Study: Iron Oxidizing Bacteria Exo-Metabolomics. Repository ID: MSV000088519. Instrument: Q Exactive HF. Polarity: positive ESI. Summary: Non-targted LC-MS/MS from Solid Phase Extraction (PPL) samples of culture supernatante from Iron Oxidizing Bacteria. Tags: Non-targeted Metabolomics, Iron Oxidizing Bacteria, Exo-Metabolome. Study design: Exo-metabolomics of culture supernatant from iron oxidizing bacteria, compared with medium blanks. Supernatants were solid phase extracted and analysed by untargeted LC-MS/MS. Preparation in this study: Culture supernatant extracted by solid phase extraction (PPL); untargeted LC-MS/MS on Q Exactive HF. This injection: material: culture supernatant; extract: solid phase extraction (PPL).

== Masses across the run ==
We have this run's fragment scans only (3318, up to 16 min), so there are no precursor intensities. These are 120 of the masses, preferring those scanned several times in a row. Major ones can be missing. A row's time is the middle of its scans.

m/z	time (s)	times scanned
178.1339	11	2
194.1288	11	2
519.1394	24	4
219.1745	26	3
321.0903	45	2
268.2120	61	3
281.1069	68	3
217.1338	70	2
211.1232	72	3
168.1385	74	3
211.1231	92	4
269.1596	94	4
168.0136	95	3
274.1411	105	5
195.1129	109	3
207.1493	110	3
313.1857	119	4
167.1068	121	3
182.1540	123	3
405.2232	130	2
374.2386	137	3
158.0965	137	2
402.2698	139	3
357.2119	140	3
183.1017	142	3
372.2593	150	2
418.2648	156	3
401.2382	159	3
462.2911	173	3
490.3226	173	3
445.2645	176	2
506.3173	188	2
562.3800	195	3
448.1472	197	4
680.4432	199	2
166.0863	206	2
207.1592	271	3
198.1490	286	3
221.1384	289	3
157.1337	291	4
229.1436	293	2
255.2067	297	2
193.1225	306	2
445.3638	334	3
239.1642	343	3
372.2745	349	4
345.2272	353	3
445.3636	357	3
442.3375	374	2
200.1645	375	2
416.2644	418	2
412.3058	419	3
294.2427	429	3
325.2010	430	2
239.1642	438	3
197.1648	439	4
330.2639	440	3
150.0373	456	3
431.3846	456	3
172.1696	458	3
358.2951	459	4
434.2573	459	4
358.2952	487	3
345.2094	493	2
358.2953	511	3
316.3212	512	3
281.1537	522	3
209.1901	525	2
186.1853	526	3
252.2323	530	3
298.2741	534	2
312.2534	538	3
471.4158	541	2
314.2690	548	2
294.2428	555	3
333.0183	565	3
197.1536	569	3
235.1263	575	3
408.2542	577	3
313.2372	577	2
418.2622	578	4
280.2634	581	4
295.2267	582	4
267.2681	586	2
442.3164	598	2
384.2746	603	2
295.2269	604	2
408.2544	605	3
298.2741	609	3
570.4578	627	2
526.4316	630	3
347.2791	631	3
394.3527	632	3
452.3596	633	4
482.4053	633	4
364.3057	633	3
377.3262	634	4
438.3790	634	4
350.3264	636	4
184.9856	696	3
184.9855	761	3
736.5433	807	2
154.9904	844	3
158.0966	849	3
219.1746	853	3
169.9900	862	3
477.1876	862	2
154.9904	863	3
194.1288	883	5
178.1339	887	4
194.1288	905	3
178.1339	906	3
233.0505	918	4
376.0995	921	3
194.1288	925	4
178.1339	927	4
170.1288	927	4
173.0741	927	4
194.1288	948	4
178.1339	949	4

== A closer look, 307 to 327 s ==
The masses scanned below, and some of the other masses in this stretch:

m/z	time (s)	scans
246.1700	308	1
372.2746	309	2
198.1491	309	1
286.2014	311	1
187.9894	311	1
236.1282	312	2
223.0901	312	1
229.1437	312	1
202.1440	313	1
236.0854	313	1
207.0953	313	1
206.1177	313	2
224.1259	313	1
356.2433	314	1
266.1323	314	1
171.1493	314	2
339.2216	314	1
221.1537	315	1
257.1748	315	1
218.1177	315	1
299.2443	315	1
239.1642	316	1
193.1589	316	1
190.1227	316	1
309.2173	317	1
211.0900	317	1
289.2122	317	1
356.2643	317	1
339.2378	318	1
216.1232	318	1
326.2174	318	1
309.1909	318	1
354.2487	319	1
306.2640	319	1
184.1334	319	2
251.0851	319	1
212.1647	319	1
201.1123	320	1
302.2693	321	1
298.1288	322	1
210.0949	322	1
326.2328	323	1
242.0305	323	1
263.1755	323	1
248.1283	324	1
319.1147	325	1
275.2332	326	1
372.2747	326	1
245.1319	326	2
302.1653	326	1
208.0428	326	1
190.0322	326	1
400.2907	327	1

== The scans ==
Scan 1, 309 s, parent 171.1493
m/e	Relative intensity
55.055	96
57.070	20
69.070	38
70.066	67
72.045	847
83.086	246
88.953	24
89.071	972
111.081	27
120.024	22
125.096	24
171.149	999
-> C9H19N2O+; most likely C9H18N2O as [M+H]+. No structure assigned. (p = 0.92).
Peak formulas, by exact mass:
  55.055 C4H7+
  70.066 C4H8N+
  72.045 C3H6NO+
  83.086 C6H11+
  89.071 C3H9N2O+
  171.149 precursor
Chance of each structure for C9H18N2O [M+H]+:
  3-Cyclohexyl-1,1-dimethylurea, CN(C)C(=O)NC1CCCCC1, p=0.50
  not listed, p=0.50

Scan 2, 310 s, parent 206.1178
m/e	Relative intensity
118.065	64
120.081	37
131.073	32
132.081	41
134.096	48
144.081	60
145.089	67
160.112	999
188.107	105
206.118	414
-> C12H16NO2+; most likely C12H15NO2 as [M+H]+. No structure assigned. (p = 0.95).
Peak formulas, by exact mass:
  118.065 C8H8N+
  132.081 C9H10N+
  134.096 C9H12N+
  144.081 C10H10N+
  160.112 C11H14N+
  188.107 C12H14NO+
  206.118 precursor

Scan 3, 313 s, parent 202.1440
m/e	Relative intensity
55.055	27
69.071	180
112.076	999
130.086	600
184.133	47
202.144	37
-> Ion formula C10H20NO3+; adduct and structure open. (p = 1.00).
Peak formulas, by exact mass:
  69.071 C5H9+
  112.076 C6H10NO+
  130.086 C6H12NO2+
  184.133 C10H18NO2+
  202.144 precursor

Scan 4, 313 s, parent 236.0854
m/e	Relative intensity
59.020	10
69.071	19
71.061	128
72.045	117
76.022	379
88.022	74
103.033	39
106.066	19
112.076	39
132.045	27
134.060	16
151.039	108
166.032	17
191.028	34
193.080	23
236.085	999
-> C11H14N3OS+; most likely C11H13N3OS as [M+H]+. No structure assigned. (p = 0.86). Likely class: Benzene and substituted derivatives.
Peak formulas, by exact mass:
  69.071 C5H9+
  71.061 C3H7N2+
  72.045 C3H6NO+
  76.022 C2H6NS+
  88.022 C3H6NS+
  103.033 C3H7N2S+
  106.066 C7H8N+
  112.076 C6H10NO+
  132.045 C8H6NO+
  134.060 C8H8NO+
  166.032 C8H8NOS+
  191.028 C9H7N2OS+
  193.080 C10H13N2S+
  236.085 precursor

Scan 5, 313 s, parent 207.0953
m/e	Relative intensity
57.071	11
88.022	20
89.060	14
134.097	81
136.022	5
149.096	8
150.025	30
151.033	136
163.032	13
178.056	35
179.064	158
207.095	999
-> Tentatively N,N-diethyl-1,3-benzothiazol-2-amine, CCN(CC)c1nc2ccccc2s1 (C11H14N2S, [M+H]+). (p = 0.60). Likely class: Benzothiazoles.
Peak formulas, by exact mass:
  57.071 C4H9+
  88.022 C3H6NS+
  134.097 C9H12N+
  150.025 C7H6N2S+•
  151.033 C7H7N2S+
  163.032 C8H7N2S+
  178.056 C9H10N2S+•
  179.064 C9H11N2S+
  207.095 precursor
Chance of each structure for C11H14N2S [M+H]+:
  N,N-diethyl-1,3-benzothiazol-2-amine, CCN(CC)c1nc2ccccc2s1, p=0.60
  not listed, p=0.40

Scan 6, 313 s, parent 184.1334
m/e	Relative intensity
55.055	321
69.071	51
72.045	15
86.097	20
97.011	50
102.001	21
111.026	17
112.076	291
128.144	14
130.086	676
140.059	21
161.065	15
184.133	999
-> Ion formula C10H18NO2+; adduct and structure open. (p = 1.00).
Peak formulas, by exact mass:
  55.055 C4H7+
  69.071 C5H9+
  112.076 C6H10NO+
  130.086 C6H12NO2+
  184.133 precursor

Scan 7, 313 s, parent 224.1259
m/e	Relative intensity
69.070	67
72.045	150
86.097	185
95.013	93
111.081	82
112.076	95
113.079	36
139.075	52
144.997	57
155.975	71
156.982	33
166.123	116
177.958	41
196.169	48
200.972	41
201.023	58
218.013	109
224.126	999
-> C10H19NNaO3+; most likely C10H19NO3 as [M+Na]+. No structure assigned. (p = 0.92). Likely class: Piperidines. This ion alone may not settle the call.
Peak formulas, by exact mass:
  69.070 C5H9+
  72.045 C3H6NO+
  86.097 C5H12N+
  95.013 C5H3O2+
  111.081 C7H11O+
  112.076 C6H10NO+
  139.075 C8H11O2+
  166.123 C10H16NO+
  224.126 precursor

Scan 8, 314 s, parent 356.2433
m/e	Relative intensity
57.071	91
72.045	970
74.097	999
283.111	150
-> Ion formula probably C19H34NO5+. (p = 0.71).
Peak formulas, by exact mass:
  57.071 C4H9+
  72.045 C3H6NO+
  74.097 C4H12N+

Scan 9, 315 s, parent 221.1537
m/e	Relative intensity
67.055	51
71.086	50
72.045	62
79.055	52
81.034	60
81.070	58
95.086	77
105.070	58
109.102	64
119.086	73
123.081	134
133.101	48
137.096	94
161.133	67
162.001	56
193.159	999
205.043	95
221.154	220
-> Ion formula C14H21O2+; adduct and structure open. (p = 1.00).
Peak formulas, by exact mass:
  67.055 C5H7+
  71.086 C5H11+
  79.055 C6H7+
  81.034 C5H5O+
  81.070 C6H9+
  95.086 C7H11+
  105.070 C8H9+
  109.102 C8H13+
  119.086 C9H11+
  123.081 C8H11O+
  133.101 C10H13+
  137.096 C9H13O+
  161.133 C12H17+
  193.159 C13H21O+
  221.154 precursor

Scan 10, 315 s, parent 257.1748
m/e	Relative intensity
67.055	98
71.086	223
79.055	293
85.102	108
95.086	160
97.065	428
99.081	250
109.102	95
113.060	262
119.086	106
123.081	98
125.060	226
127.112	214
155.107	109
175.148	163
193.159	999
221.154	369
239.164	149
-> C14H25O4+; most likely C14H24O4 as [M+H]+. No structure assigned. (p = 0.93).
Peak formulas, by exact mass:
  67.055 C5H7+
  71.086 C5H11+
  79.055 C6H7+
  85.102 C6H13+
  95.086 C7H11+
  97.065 C6H9O+
  99.081 C6H11O+
  109.102 C8H13+
  113.060 C6H9O2+
  119.086 C9H11+
  123.081 C8H11O+
  125.060 C7H9O2+
  127.112 C8H15O+
  155.107 C9H15O2+
  175.148 C13H19+
  193.159 C13H21O+
  221.154 C14H21O2+
  239.164 C14H23O3+

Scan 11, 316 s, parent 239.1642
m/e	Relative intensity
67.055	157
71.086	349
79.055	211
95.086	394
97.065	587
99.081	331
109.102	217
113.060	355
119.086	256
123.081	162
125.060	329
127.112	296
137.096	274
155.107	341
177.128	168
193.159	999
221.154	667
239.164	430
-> Appears at about the same time as scan 10, and together they fit one molecule, C14H24O4, as [M+H]+ there and [M+H-H2O]+ here. So this ion is probably C14H23O3+.
Peak formulas, by exact mass:
  67.055 C5H7+
  71.086 C5H11+
  79.055 C6H7+
  95.086 C7H11+
  97.065 C6H9O+
  99.081 C6H11O+
  109.102 C8H13+
  113.060 C6H9O2+
  119.086 C9H11+
  123.081 C8H11O+
  125.060 C7H9O2+
  127.112 C8H15O+
  137.096 C9H13O+
  155.107 C9H15O2+
  177.128 C12H17O+
  193.159 C13H21O+
  221.154 C14H21O2+
  239.164 precursor
Chance of each structure for C14H22O3 [M+H]+:
  3,4-Dimethyl-5-pentyl-2-furanpropanoic acid, CCCCCc1oc(CCC(=O)O)c(C)c1C, p=0.07
  not listed, p=0.93

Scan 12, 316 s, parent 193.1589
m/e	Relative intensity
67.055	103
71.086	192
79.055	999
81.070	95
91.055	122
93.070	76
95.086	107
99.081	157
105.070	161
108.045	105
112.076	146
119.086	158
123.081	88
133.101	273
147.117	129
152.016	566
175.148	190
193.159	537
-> Ion formula C13H21O+; adduct and structure open. (p = 1.00).
Peak formulas, by exact mass:
  67.055 C5H7+
  71.086 C5H11+
  79.055 C6H7+
  81.070 C6H9+
  91.055 C7H7+
  93.070 C7H9+
  95.086 C7H11+
  99.081 C6H11O+
  105.070 C8H9+
  119.086 C9H11+
  123.081 C8H11O+
  133.101 C10H13+
  147.117 C11H15+
  175.148 C13H19+
  193.159 precursor

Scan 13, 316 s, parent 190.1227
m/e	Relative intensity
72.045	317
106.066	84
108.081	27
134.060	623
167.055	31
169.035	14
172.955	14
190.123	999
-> Ion formula C12H16NO+; adduct and structure open. May be an in-source fragment. (p = 0.99).
Peak formulas, by exact mass:
  72.045 C3H6NO+
  106.066 C7H8N+
  108.081 C7H10N+
  134.060 C8H8NO+
  190.123 precursor

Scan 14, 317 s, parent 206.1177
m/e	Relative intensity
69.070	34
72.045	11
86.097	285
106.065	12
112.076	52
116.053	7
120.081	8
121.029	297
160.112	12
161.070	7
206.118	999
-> C12H16NO2+; most likely C12H15NO2 as [M+H]+. No structure assigned. (p = 0.93).
Peak formulas, by exact mass:
  69.070 C5H9+
  86.097 C5H12N+
  112.076 C6H10NO+
  121.029 C7H5O2+
  206.118 precursor
Chance of each structure for C12H15NO2 [M+H]+:
  (2-hydroxyphenyl)-piperidin-1-ylmethanone, O=C(c1ccccc1O)N1CCCCC1, p=0.36
  not listed, p=0.64

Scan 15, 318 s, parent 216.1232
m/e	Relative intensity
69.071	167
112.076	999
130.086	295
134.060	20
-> Ion formula C10H18NO4+; adduct and structure open. (p = 1.00).
Peak formulas, by exact mass:
  69.071 C5H9+
  112.076 C6H10NO+
  130.086 C6H12NO2+

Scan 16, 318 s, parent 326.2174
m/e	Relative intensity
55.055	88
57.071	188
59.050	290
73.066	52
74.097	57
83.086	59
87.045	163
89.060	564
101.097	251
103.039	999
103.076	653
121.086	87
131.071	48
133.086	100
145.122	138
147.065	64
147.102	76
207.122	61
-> C14H32NO7+; most likely C14H28O7 as [M+NH4]+. No structure assigned. (p = 0.97).
Peak formulas, by exact mass:
  55.055 C4H7+
  57.071 C4H9+
  59.050 C3H7O+
  73.066 C4H9O+
  83.086 C6H11+
  87.045 C4H7O2+
  89.060 C4H9O2+
  101.097 C6H13O+
  103.039 C4H7O3+
  103.076 C5H11O2+
  121.086 C5H13O3+
  131.071 C6H11O3+
  133.086 C6H13O3+
  145.122 C8H17O2+
  147.065 C6H11O4+
  147.102 C7H15O3+
  207.122 C9H19O5+
Chance of each structure for C14H28O7 [M+NH4]+:
  2-[2-[2-[2-(2-butoxyethoxy)ethoxy]ethoxy]ethoxy]acetic acid, CCCCOCCOCCOCCOCCOCC(=O)O, p=0.46
  not listed, p=0.54

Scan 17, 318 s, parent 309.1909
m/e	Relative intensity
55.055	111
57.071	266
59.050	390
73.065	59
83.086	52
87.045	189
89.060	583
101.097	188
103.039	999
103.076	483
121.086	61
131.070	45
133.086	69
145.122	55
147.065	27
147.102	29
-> Appears at about the same time as scan 16, and together they fit one molecule, C14H28O7, as [M+NH4]+ there and [M+H]+ here. So this ion is probably C14H29O7+.
Peak formulas, by exact mass:
  55.055 C4H7+
  57.071 C4H9+
  59.050 C3H7O+
  73.065 C4H9O+
  83.086 C6H11+
  87.045 C4H7O2+
  89.060 C4H9O2+
  101.097 C6H13O+
  103.039 C4H7O3+
  103.076 C5H11O2+
  121.086 C5H13O3+
  131.070 C6H11O3+
  133.086 C6H13O3+
  145.122 C8H17O2+
Chance of each structure for C14H28O7 [M+H]+:
  2-[2-[2-[2-(2-butoxyethoxy)ethoxy]ethoxy]ethoxy]acetic acid, CCCCOCCOCCOCCOCCOCC(=O)O, p=0.41
  not listed, p=0.59

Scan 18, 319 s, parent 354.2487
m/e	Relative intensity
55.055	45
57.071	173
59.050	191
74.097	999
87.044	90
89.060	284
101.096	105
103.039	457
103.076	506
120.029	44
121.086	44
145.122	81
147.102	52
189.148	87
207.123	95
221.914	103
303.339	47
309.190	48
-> Ion formula C16H36NO7+; adduct and structure open. (p = 1.00).
Peak formulas, by exact mass:
  55.055 C4H7+
  57.071 C4H9+
  59.050 C3H7O+
  87.044 C4H7O2+
  89.060 C4H9O2+
  101.096 C6H13O+
  103.039 C4H7O3+
  103.076 C5H11O2+
  121.086 C5H13O3+
  145.122 C8H17O2+
  147.102 C7H15O3+
  189.148 C10H21O3+
  207.123 C9H19O5+

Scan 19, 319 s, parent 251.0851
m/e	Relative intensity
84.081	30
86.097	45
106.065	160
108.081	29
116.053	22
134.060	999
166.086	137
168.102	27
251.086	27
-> C12H15N2O2S+; most likely C12H14N2O2S as [M+H]+. No structure assigned. (p = 1.00).
Peak formulas, by exact mass:
  106.065 C7H8N+
  134.060 C8H8NO+
  166.086 C9H12NO2+
  251.086 precursor
Chance of each structure for C12H14N2O2S [M+H]+:
  CN(C(=O)NC1CCSC1=O)c1ccccc1 (in silico), p=0.17
  not listed, p=0.83

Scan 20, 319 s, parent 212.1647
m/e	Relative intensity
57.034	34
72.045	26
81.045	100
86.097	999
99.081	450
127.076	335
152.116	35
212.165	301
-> Ion formula C12H22NO2+; adduct and structure open. (p = 1.00).
Peak formulas, by exact mass:
  86.097 C5H12N+
  99.081 C6H11O+
  127.076 C7H11O2+
  212.165 precursor

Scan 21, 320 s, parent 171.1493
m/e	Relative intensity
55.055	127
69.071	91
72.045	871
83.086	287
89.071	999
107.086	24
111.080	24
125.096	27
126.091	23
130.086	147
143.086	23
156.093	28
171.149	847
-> C9H19N2O+; most likely C9H18N2O as [M+H]+. No structure assigned. (p = 0.91).
Peak formulas, by exact mass:
  55.055 C4H7+
  69.071 C5H9+
  72.045 C3H6NO+
  83.086 C6H11+
  89.071 C3H9N2O+
  171.149 precursor
Chance of each structure for C9H18N2O [M+H]+:
  3-Cyclohexyl-1,1-dimethylurea, CN(C)C(=O)NC1CCCCC1, p=0.49
  not listed, p=0.51

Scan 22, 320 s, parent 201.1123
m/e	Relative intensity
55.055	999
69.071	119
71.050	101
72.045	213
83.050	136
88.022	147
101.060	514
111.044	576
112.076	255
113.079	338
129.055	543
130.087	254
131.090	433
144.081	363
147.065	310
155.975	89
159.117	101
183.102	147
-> Ion formula C10H17O4+; adduct and structure open. (p = 1.00).
Peak formulas, by exact mass:
  55.055 C4H7+
  69.071 C5H9+
  71.050 C4H7O+
  83.050 C5H7O+
  101.060 C5H9O2+
  111.044 C6H7O2+
  129.055 C6H9O3+
  147.065 C6H11O4+
  183.102 C10H15O3+

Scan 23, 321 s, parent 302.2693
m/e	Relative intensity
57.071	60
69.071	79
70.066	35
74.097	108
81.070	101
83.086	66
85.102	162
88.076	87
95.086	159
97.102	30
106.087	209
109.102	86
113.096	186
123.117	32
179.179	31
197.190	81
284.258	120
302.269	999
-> Ion formula C17H36NO3+; adduct and structure open. (p = 1.00).
Peak formulas, by exact mass:
  57.071 C4H9+
  69.071 C5H9+
  81.070 C6H9+
  83.086 C6H11+
  85.102 C6H13+
  95.086 C7H11+
  97.102 C7H13+
  109.102 C8H13+
  113.096 C7H13O+
  123.117 C9H15+
  197.190 C13H25O+
  302.269 precursor

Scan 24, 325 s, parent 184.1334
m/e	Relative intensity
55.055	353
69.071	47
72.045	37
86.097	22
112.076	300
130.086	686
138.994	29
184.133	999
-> Ion formula C10H18NO2+; adduct and structure open. (p = 1.00).
Peak formulas, by exact mass:
  55.055 C4H7+
  69.071 C5H9+
  72.045 C3H6NO+
  112.076 C6H10NO+
  130.086 C6H12NO2+
  184.133 precursor

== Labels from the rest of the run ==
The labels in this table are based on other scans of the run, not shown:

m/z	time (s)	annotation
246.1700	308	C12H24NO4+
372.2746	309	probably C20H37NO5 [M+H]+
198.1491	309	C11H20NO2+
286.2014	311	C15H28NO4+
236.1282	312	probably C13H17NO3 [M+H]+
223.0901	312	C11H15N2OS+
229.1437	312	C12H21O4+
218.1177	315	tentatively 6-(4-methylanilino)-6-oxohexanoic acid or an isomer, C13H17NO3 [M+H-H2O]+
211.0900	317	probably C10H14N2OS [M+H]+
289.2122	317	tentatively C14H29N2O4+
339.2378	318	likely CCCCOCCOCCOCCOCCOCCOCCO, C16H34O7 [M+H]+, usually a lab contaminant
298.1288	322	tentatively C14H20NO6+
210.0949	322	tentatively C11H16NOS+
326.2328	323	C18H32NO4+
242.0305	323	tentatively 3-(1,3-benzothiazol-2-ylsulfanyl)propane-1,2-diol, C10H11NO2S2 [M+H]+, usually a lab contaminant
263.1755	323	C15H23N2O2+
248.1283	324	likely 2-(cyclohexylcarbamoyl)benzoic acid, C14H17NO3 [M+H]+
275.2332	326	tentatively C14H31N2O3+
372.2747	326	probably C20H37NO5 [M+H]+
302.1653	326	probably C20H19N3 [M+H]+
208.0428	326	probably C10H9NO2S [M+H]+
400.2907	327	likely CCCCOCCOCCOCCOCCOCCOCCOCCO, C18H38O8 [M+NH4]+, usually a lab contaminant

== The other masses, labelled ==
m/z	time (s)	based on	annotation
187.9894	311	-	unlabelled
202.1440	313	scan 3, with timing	probably [M+H]+ of the molecule that gives 224.1259 (C10H19NO3)
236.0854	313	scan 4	probably C11H13N3OS [M+H]+
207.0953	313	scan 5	tentatively N,N-diethyl-1,3-benzothiazol-2-amine, C11H14N2S [M+H]+, usually a lab contaminant
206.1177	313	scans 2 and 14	probably C12H15NO2 [M+H]+
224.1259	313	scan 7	probably C10H19NO3 [M+Na]+
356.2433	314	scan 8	tentatively C19H34NO5+
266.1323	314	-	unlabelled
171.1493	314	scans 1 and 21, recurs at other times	probably C9H18N2O [M+H]+ (perhaps background, or a peak's tail)
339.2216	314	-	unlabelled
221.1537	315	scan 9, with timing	probably [M+H-2H2O]+ of the molecule that gives 257.1748 (C14H24O4)
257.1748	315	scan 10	probably C14H24O4 [M+H]+
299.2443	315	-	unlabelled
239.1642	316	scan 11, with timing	probably [M+H-H2O]+ of the molecule that gives 257.1748 (C14H24O4)
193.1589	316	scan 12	C13H21O+
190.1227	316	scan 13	C12H16NO+
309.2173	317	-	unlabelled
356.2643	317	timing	probably [M+NH4]+ of the molecule that gives 339.2378 (likely CCCCOCCOCCOCCOCCOCCOCCO), usually a lab contaminant
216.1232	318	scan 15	C10H18NO4+
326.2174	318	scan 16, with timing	probably [M+NH4]+ of the molecule that gives 309.1909 (C14H28O7)
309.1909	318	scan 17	probably C14H28O7 [M+H]+
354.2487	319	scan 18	C16H36NO7+
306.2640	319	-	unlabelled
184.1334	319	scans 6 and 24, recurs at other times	C10H18NO2+ (perhaps background, or a peak's tail)
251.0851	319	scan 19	probably C12H14N2O2S [M+H]+
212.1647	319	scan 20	C12H22NO2+
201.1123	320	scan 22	C10H17O4+
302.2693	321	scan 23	C17H36NO3+
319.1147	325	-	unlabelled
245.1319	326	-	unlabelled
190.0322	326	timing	probably [M+H-H2O]+ of the molecule that gives 208.0428 (C10H9NO2S)

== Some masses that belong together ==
- At 313 s, 2 masses probably come from one molecule, C10H19NO3: 224.1259 [M+Na]+ and 202.1440 [M+H]+.
- At 315 s, 3 masses probably come from one molecule, C14H24O4: 257.1748 [M+H]+, 239.1642 [M+H-H2O]+ and 221.1537 [M+H-2H2O]+.
- At 318 s, 2 masses probably come from one molecule, likely CCCCOCCOCCOCCOCCOCCOCCO (C16H34O7), usually a lab contaminant: 339.2378 [M+H]+ and 356.2643 [M+NH4]+.
- At 318 s, 2 masses probably come from one molecule, C14H28O7: 309.1909 [M+H]+ and 326.2174 [M+NH4]+.
- At 326 s, 2 masses probably come from one molecule, C10H9NO2S: 208.0428 [M+H]+ and 190.0322 [M+H-H2O]+.